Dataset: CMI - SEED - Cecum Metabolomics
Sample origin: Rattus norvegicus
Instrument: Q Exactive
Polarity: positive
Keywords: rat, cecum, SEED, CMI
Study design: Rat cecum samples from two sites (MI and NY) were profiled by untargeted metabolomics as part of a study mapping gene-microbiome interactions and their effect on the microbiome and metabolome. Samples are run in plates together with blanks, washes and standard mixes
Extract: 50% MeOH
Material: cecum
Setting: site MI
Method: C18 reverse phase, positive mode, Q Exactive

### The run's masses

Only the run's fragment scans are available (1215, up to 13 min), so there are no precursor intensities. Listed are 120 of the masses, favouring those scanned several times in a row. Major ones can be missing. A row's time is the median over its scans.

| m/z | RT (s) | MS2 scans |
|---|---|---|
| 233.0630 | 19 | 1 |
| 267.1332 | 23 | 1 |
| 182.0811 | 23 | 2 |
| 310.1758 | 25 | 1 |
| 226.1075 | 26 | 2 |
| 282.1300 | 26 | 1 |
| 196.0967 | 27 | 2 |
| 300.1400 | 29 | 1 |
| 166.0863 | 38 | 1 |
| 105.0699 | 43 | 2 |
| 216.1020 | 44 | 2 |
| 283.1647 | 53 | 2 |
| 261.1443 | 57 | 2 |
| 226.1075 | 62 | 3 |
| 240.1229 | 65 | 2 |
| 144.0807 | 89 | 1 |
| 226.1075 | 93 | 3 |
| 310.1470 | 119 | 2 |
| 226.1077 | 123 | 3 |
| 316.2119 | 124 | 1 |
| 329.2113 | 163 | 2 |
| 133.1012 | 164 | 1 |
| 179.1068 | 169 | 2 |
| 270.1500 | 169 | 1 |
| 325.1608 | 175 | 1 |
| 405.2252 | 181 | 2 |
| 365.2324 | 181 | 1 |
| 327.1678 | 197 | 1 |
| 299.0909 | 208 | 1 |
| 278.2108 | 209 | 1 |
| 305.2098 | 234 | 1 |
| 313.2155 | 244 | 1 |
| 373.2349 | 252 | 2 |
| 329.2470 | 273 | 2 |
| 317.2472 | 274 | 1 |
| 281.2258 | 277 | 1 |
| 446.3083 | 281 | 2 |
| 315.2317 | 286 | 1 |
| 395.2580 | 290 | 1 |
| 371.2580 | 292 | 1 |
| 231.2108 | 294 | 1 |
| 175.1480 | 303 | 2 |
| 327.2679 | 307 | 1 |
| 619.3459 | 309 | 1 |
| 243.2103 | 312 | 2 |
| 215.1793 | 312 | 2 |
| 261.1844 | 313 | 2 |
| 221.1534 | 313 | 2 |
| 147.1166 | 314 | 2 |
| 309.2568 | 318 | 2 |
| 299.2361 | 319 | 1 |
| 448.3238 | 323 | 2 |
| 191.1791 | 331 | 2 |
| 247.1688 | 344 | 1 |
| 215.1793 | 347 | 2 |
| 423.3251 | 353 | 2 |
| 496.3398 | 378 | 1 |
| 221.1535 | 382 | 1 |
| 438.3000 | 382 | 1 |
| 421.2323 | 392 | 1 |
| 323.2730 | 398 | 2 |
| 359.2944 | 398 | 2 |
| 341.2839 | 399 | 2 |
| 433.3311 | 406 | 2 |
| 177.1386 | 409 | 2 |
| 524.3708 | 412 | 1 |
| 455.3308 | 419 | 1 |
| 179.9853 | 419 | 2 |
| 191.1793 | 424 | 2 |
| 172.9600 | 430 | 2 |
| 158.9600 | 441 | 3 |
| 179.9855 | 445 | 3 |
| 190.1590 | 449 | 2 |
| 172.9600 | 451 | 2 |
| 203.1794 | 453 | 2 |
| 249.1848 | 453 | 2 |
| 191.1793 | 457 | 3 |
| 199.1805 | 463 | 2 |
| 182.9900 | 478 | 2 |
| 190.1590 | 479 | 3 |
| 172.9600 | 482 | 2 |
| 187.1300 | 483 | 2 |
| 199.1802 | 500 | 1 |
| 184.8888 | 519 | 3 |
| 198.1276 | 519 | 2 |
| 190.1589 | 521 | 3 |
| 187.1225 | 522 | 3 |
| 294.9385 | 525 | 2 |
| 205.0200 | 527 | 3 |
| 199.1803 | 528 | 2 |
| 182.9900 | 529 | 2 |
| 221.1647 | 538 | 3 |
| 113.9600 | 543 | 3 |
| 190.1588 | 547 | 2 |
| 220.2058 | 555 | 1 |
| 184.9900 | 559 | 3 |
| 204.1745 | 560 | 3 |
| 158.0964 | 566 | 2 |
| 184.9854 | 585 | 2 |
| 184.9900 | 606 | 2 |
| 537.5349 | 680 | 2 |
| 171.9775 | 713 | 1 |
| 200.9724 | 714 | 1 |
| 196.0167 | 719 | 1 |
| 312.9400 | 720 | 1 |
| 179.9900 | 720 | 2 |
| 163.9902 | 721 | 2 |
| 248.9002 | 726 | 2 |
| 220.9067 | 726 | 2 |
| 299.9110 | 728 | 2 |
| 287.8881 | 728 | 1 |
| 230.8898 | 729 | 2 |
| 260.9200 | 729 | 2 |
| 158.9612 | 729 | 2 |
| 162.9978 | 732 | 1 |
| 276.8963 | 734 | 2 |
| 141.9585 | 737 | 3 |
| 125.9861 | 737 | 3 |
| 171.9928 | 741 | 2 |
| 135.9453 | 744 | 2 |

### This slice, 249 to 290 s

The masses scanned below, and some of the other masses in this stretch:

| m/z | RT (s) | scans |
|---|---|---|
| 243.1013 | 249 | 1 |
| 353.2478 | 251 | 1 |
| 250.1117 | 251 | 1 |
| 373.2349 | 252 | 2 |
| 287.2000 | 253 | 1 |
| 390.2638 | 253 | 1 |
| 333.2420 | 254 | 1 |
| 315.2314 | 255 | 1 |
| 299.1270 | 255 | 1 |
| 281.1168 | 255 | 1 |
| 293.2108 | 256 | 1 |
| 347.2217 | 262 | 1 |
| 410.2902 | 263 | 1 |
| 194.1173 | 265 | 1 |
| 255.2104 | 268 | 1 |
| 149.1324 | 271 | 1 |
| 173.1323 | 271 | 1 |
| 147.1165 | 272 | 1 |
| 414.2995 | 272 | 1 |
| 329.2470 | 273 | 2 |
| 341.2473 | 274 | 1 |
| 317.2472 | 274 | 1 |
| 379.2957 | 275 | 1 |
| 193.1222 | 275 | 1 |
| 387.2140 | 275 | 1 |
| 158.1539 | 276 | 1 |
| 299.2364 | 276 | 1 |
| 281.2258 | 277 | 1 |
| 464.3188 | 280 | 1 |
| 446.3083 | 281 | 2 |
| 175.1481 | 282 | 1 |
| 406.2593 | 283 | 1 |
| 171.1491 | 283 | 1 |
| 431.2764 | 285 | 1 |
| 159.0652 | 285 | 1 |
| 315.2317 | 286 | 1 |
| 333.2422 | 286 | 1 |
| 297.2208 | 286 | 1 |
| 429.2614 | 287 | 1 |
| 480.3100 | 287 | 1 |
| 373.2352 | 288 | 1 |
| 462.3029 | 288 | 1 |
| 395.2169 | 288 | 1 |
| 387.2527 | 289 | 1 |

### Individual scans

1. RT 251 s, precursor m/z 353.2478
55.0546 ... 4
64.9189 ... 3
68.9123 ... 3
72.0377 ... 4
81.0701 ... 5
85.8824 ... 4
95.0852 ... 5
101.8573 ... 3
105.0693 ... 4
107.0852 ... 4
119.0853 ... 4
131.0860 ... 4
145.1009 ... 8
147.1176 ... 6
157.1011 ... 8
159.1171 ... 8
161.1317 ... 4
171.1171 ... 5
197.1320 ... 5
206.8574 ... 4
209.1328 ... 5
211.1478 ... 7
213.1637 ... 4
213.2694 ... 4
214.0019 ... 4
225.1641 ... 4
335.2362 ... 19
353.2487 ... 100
The ion is C24H33O2+. (p = 1.00). Class: Steroids and steroid derivatives.
Fragment ions:
  55.0546 C4H7+
  81.0701 C6H9+
  95.0852 C7H11+
  105.0693 C8H9+
  107.0852 C8H11+
  119.0853 C9H11+
  131.0860 C10H11+
  145.1009 C11H13+
  147.1176 C11H15+
  157.1011 C12H13+
  159.1171 C12H15+
  161.1317 C12H17+
  171.1171 C13H15+
  197.1320 C15H17+
  209.1328 C16H17+
  211.1478 C16H19+
  213.1637 C16H21+
  225.1641 C17H21+
  335.2362 C24H31O+ (H2O lost)
  353.2487 C24H33O2+ precursor

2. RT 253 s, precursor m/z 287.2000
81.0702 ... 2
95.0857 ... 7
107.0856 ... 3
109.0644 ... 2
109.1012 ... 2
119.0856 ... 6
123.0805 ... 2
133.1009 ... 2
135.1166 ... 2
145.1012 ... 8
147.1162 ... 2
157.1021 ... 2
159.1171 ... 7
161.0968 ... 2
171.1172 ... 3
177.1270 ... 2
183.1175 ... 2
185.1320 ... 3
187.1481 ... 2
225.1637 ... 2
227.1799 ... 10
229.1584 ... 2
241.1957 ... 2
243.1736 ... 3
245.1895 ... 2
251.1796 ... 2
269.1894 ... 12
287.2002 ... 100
The ion is C19H27O2+. (p = 1.00).
Fragment ions:
  81.0702 C6H9+
  95.0857 C7H11+
  107.0856 C8H11+
  109.0644 C7H9O+
  109.1012 C8H13+
  119.0856 C9H11+
  123.0805 C8H11O+
  133.1009 C10H13+
  135.1166 C10H15+
  145.1012 C11H13+
  147.1162 C11H15+
  159.1171 C12H15+
  161.0968 C11H13O+
  171.1172 C13H15+
  177.1270 C12H17O+
  183.1175 C14H15+
  185.1320 C14H17+
  187.1481 C14H19+
  225.1637 C17H21+ (C2H6O2 lost)
  227.1799 C17H23+ (C2H4O2 lost)
  229.1584 C16H21O+ (C3H6O lost)
  241.1957 C18H25+ (CH2O2 lost)
  243.1736 C17H23O+ (C2H4O lost)
  245.1895 C17H25O+ (C2H2O lost)
  251.1796 C19H23+ (2 H2O lost)
  269.1894 C19H25O+ (H2O lost)
  287.2002 C19H27O2+ precursor

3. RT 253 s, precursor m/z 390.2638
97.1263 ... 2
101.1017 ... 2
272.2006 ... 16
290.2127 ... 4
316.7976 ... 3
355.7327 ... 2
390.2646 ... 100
The ion is C23H36NO4+. (p = 0.92).
Fragment ions:
  272.2006 C18H26NO+
  390.2646 C23H36NO4+ precursor

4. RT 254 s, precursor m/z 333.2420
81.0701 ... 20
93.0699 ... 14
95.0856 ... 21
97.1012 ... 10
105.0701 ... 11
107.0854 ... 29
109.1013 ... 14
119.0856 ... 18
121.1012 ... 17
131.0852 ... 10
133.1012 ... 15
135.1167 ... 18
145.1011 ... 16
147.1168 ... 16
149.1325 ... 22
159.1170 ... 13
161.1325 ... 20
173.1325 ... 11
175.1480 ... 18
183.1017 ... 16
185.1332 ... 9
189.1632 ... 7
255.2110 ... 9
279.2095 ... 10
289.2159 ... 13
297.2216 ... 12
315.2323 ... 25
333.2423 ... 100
The ion is C21H33O3+. (p = 1.00).
Candidates, with the chance of each:
  Alfaxalone, CC(=O)C1CCC2C3CCC4CC(O)CCC4(C)C3C(=O)CC12C as [M+H]+ 0.48
  Tetrahydrodeoxycortisol, CC12CCC(O)CC1CCC1C2CCC2(C)C1CCC2(O)C(=O)CO as [M+H-H2O]+ 0.06
  CC12CCC(O)CC1CCC1C2CCC2(C)C1CCC2(O)CC(=O)O as [M+H-H2O]+ 0.03
  other 0.43
Fragment ions:
  81.0701 C6H9+
  93.0699 C7H9+
  95.0856 C7H11+
  97.1012 C7H13+
  105.0701 C8H9+
  107.0854 C8H11+
  109.1013 C8H13+
  119.0856 C9H11+
  121.1012 C9H13+
  131.0852 C10H11+
  133.1012 C10H13+
  135.1167 C10H15+
  145.1011 C11H13+
  147.1168 C11H15+
  149.1325 C11H17+
  159.1170 C12H15+
  161.1325 C12H17+
  173.1325 C13H17+
  175.1480 C13H19+
  183.1017 C10H15O3+
  185.1332 C14H17+
  189.1632 C14H21+
  255.2110 C19H27+ (C2H6O3 lost)
  279.2095 C21H27+ (3 H2O lost)
  289.2159 C19H29O2+ (C2H4O lost)
  297.2216 C21H29O+ (2 H2O lost)
  315.2323 C21H31O2+ (H2O lost)
  333.2423 C21H33O3+ precursor

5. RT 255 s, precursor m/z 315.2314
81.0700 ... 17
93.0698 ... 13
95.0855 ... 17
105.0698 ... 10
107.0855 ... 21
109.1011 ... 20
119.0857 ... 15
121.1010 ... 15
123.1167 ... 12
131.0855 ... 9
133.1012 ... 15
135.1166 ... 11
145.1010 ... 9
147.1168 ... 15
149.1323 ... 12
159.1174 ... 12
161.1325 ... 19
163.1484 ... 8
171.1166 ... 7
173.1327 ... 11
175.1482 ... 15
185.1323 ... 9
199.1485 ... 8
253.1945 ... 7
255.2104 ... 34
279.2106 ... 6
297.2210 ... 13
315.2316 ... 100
The ion is C21H31O2+. (p = 1.00).
Fragment ions:
  81.0700 C6H9+
  93.0698 C7H9+
  95.0855 C7H11+
  105.0698 C8H9+
  107.0855 C8H11+
  109.1011 C8H13+
  119.0857 C9H11+
  121.1010 C9H13+
  123.1167 C9H15+
  131.0855 C10H11+
  133.1012 C10H13+
  135.1166 C10H15+
  145.1010 C11H13+
  147.1168 C11H15+
  149.1323 C11H17+
  159.1174 C12H15+
  161.1325 C12H17+
  163.1484 C12H19+
  171.1166 C13H15+
  173.1327 C13H17+
  175.1482 C13H19+
  185.1323 C14H17+
  199.1485 C15H19+
  253.1945 C19H25+ (C2H6O2 lost)
  255.2104 C19H27+ (C2H4O2 lost)
  279.2106 C21H27+ (2 H2O lost)
  297.2210 C21H29O+ (H2O lost)
  315.2316 C21H31O2+ precursor

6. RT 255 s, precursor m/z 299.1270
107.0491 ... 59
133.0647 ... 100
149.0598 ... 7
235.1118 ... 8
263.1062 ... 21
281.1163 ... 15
[M+H]+ of Enterolactone (C18H18O4); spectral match. O=C1OCC(Cc2cccc(O)c2)C1Cc1cccc(O)c1. Compound class: Lignans, neolignans and related compounds > Furanoid lignans.
Fragment ions:
  107.0491 C7H7O+ (piece *Cc1cccc(O)c1)
  133.0647 C9H9O+
  149.0598 C9H9O2+
  235.1118 C17H15O+ (CH2O2 + H2O lost)
  263.1062 C18H15O2+ (2 H2O lost)
  281.1163 C18H17O3+ (H2O lost)

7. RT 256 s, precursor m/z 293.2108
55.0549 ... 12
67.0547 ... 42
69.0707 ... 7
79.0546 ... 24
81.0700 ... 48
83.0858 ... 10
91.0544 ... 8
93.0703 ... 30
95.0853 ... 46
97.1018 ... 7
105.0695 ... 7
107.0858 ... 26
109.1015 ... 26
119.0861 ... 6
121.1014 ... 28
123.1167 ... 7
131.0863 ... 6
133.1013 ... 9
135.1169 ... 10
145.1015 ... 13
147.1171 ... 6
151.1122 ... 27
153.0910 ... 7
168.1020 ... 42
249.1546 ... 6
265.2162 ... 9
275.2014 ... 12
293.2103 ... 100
The ion is C18H29O3+. (p = 1.00). Class: Fatty Acyls.
Fragment ions:
  55.0549 C4H7+
  67.0547 C5H7+
  69.0707 C5H9+
  79.0546 C6H7+
  81.0700 C6H9+
  83.0858 C6H11+
  91.0544 C7H7+
  93.0703 C7H9+
  95.0853 C7H11+
  97.1018 C7H13+
  105.0695 C8H9+
  107.0858 C8H11+
  109.1015 C8H13+
  119.0861 C9H11+
  121.1014 C9H13+
  123.1167 C9H15+
  131.0863 C10H11+
  133.1013 C10H13+
  135.1169 C10H15+
  145.1015 C11H13+
  147.1171 C11H15+
  151.1122 C10H15O+
  153.0910 C9H13O2+
  265.2162 C17H29O2+ (CO lost)
  275.2014 C18H27O2+ (H2O lost)
  293.2103 C18H29O3+ precursor

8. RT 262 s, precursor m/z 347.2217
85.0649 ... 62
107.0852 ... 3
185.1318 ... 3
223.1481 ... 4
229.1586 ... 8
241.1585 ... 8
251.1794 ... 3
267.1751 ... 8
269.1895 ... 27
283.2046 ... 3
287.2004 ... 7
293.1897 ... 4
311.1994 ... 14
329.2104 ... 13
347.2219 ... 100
The ion is C21H31O4+. (p = 1.00). Class: Steroids and steroid derivatives.
Fragment ions:
  85.0649 C5H9O+
  107.0852 C8H11+
  185.1318 C14H17+
  229.1586 C16H21O+
  241.1585 C17H21O+
  251.1794 C19H23+
  267.1751 C19H23O+
  269.1895 C19H25O+ (C2H6O3 lost)
  283.2046 C20H27O+ (CH2O2 + H2O lost)
  287.2004 C19H27O2+ (C2H4O2 lost)
  293.1897 C21H25O+ (3 H2O lost)
  311.1994 C21H27O2+ (2 H2O lost)
  329.2104 C21H29O3+ (H2O lost)
  347.2219 C21H31O4+ precursor

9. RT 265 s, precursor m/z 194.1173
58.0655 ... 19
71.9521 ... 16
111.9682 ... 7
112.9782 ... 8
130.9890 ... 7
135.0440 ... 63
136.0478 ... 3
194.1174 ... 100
C11H16NO2+; most likely C11H16NO2 as [M]+. No structure assigned. (p = 0.81).
Candidates for C11H16NO2 [M]+, with the chance of each:
  (4-carboxyphenyl)methyl-trimethylazanium, C[N+](C)(C)Cc1ccc(C(=O)O)cc1 0.48
  (3-carboxyphenyl)methyl-trimethylazanium, C[N+](C)(C)Cc1cccc(C(=O)O)c1 0.03
  other 0.49
Fragment ions:
  58.0655 C3H8N+
  135.0440 C8H7O2+ (C3H9N lost)
  194.1174 C11H16NO2+ precursor

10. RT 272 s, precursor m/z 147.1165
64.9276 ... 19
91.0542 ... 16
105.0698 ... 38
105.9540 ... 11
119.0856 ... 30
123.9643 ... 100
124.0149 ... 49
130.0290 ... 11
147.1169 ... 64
Ion formula probably C11H15+. Some main peaks are unassigned, so the spectrum may be mixed.

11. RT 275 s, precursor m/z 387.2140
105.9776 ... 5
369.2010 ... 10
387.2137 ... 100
The ion is C21H32NaO5+. A better scan would help confirm this.

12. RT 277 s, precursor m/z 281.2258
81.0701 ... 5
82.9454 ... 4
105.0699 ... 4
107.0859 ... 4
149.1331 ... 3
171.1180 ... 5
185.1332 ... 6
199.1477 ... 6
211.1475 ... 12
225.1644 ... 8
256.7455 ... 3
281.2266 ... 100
[M+H-2H2O]+ of C21H32O2; probably pregnenolone, CC(=O)C1CCC2C3CC=C4CC(O)CCC4(C)C3CCC12C or a near isomer. (p = 0.84). Class: Steroids and steroid derivatives.
Candidates for C21H32O2 [M+H-2H2O]+, with the chance of each:
  pregnenolone, CC(=O)C1CCC2C3CC=C4CC(O)CCC4(C)C3CCC12C 0.36
  C=CC1(O)CCC2C3CC=C4CC(O)CCC4(C)C3CCC21C 0.03
  other 0.61
Fragment ions:
  81.0701 C6H9+
  105.0699 C8H9+
  107.0859 C8H11+
  149.1331 C11H17+
  185.1332 C14H17+ (C7H12 lost)
  199.1477 C15H19+ (C6H10 lost)
  211.1475 C16H19+ (C5H10 lost)
  225.1644 C17H21+ (C4H8 lost)
  281.2266 C21H29+ precursor

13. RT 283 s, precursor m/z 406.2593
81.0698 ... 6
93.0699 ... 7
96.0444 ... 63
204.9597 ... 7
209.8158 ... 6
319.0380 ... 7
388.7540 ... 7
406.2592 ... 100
Ion formula probably C23H36NO5+. (p = 0.71).
Candidates for C23H35NO5 [M+H]+, with the chance of each:
  CCON=C(C)C1CCC2(O)C3=CC(=O)C4CC(O)C(O)CC4(C)C3CCC12C 0.11
  other 0.89
Fragment ions:
  81.0698 C6H9+
  93.0699 C7H9+
  96.0444 C5H6NO+
  406.2592 C23H36NO5+ precursor

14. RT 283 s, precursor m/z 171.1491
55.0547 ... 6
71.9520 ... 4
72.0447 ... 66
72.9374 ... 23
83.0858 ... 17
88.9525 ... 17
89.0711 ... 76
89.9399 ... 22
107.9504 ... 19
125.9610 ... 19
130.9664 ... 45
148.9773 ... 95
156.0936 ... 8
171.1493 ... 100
Ion formula probably C9H19N2O+.

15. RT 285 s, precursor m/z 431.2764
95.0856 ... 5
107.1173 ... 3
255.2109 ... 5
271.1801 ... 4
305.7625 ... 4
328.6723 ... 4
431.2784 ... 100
The ion is C24H40NaO5+. A better scan would help confirm this.

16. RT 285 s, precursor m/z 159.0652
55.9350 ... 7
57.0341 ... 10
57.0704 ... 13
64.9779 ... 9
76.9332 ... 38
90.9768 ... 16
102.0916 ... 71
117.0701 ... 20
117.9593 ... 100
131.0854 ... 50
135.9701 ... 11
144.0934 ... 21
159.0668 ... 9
Likely inorganic or metal-containing ion. A better scan would help confirm this. (p = 0.78)

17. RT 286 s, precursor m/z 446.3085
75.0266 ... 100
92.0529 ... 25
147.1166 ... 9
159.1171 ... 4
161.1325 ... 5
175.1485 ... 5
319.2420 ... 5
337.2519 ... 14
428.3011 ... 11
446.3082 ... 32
Ion formula probably C27H44NO2S+. (p = 0.72).
Candidates, with the chance of each:
  CSCCNC(=O)CCC(C)C1CCC2C3C(O)C(O)C4CC(O)CCC4(C)C3CCC12C as [M+H-2H2O]+ 0.17
  CSCCNC(=O)CCC(C)C1CCC2C3C(O)CC4CC(=O)CCC4(C)C3CCC12C as [M+H-H2O]+ (in silico) 0.06
  other 0.77
Fragment ions:
  75.0266 C3H7S+
  92.0529 C3H10NS+
  147.1166 C11H15+
  159.1171 C12H15+
  161.1325 C12H17+
  175.1485 C13H19+
  319.2420 C24H31+
  337.2519 C24H33O+
  446.3082 C27H44NO2S+ precursor

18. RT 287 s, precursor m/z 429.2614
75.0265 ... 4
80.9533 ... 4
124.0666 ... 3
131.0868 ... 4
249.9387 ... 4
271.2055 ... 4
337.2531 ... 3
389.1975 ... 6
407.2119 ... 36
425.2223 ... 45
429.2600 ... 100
Ion formula probably C24H38NaO5+. A better scan would help confirm this.

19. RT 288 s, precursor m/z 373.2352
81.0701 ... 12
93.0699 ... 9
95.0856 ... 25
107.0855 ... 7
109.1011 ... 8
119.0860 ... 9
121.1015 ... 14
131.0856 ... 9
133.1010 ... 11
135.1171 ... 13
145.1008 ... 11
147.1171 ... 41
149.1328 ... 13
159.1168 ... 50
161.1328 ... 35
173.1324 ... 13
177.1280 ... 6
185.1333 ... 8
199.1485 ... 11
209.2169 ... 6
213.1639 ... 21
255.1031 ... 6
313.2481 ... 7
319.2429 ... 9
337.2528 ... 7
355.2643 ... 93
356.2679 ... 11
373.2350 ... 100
Ion formula probably C21H34NaO4+. (p = 0.50).
Candidates for C21H34O4 [M+Na]+, with the chance of each:
  Tetrahydrocorticosterone, CC12CC(O)C3C(CCC4CC(O)CCC43C)C1CCC2C(=O)CO 0.38
  other 0.62
Fragment ions:
  81.0701 C6H9+
  93.0699 C7H9+
  95.0856 C7H11+
  107.0855 C8H11+
  109.1011 C8H13+
  119.0860 C9H11+
  121.1015 C9H13+
  131.0856 C10H11+
  133.1010 C10H13+
  135.1171 C10H15+
  145.1008 C11H13+
  147.1171 C11H15+
  149.1328 C11H17+
  159.1168 C12H15+
  161.1328 C12H17+
  173.1324 C13H17+
  177.1280 C12H17O+
  185.1333 C14H17+
  199.1485 C15H19+
  213.1639 C16H21+
  373.2350 C21H34NaO4+ precursor

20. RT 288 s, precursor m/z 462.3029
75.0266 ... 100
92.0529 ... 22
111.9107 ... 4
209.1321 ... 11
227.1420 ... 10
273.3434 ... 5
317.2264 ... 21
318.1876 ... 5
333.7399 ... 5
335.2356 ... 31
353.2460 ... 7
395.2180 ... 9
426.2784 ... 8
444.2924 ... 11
[M+H-H2O]+ of C27H45NO4S; best candidate, uncertain: CSCCNC(=O)CCC(C)C1CCC2C3C(=O)CC4CC(O)CCC4(C)C3CC(O)C12C. (p = 0.57).
Candidates for C27H45NO4S [M+H-H2O]+, with the chance of each:
  CSCCNC(=O)CCC(C)C1CCC2C3C(=O)CC4CC(O)CCC4(C)C3CC(O)C12C 0.57
  other 0.43
Fragment ions:
  75.0266 C3H7S+
  92.0529 C3H10NS+
  209.1321 C16H17+
  227.1420 C16H19O+
  317.2264 C24H29+
  318.1876 C19H28NOS+
  335.2356 C24H31O+
  353.2460 C24H33O2+
  444.2924 C27H42NO2S+ (H2O lost)

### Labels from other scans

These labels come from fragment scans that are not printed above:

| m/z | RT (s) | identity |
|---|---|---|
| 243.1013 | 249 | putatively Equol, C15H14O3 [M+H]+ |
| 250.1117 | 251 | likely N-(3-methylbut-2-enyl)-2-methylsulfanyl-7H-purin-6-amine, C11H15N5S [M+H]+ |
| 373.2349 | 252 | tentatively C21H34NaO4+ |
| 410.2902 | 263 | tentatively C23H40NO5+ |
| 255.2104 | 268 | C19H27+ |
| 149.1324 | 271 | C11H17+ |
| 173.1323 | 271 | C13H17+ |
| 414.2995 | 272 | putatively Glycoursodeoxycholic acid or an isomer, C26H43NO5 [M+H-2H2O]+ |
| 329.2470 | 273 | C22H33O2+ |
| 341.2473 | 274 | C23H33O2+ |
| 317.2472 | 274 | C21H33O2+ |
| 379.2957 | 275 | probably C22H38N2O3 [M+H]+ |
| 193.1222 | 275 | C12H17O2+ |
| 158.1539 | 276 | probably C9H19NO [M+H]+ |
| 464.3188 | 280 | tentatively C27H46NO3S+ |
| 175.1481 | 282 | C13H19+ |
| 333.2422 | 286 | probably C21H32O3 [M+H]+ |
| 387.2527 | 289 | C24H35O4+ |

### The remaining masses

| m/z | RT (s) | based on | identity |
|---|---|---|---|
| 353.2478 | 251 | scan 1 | C24H33O2+ |
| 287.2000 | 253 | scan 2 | C19H27O2+ |
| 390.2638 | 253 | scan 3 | C23H36NO4+ |
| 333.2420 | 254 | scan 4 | C21H33O3+ |
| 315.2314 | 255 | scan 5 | C21H31O2+ |
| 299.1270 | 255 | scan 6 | putatively Enterolactone, C18H18O4 [M+H]+ |
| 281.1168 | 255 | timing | probably [M+H-H2O]+ of the molecule that gives 299.1270 (putatively Enterolactone) |
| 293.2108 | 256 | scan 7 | C18H29O3+ |
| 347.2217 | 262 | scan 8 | C21H31O4+ |
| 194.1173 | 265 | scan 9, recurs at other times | probably C11H16NO2 [M]+ (perhaps background, or a peak's tail) |
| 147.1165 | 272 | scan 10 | tentatively C11H15+ (the spectrum may be mixed) |
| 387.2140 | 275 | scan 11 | probably C21H32NaO5+ |
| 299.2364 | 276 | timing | probably [M+H-H2O]+ of the molecule that gives 281.2258 (likely pregnenolone or an isomer) |
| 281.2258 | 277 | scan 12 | likely pregnenolone or an isomer, C21H32O2 [M+H-2H2O]+ |
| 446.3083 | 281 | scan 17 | tentatively C27H44NO2S+ |
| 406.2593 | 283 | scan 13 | tentatively C23H36NO5+ |
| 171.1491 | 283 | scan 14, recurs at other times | tentatively C9H19N2O+ (perhaps background, or a peak's tail) |
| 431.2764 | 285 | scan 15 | probably C24H40NaO5+ |
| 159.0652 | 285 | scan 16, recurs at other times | probably an inorganic or metal-containing ion (perhaps background, or a peak's tail) |
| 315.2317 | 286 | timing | probably [M+H-H2O]+ of the molecule that gives 333.2422 (C21H32O3) |
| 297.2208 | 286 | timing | probably [M+H-2H2O]+ of the molecule that gives 333.2422 (C21H32O3) |
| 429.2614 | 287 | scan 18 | tentatively C24H38NaO5+ |
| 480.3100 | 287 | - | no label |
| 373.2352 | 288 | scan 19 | tentatively C21H34NaO4+ |
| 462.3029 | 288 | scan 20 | tentatively CSCCNC(=O)CCC(C)C1CCC2C3C(=O)CC4CC(O)CCC4(C)C3CC(O)C12C, C27H45NO4S [M+H-H2O]+ |
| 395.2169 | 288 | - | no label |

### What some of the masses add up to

- At 255 s, 2 masses probably come from one molecule, putatively Enterolactone (C18H18O4): 299.1270 [M+H]+ and 281.1168 [M+H-H2O]+.
- At 277 s, 2 masses probably come from one molecule, likely pregnenolone or an isomer (C21H32O2): 281.2258 [M+H-2H2O]+ and 299.2364 [M+H-H2O]+.
- At 286 s, 3 masses probably come from one molecule, C21H32O3: 333.2422 [M+H]+, 315.2317 [M+H-H2O]+ and 297.2208 [M+H-2H2O]+.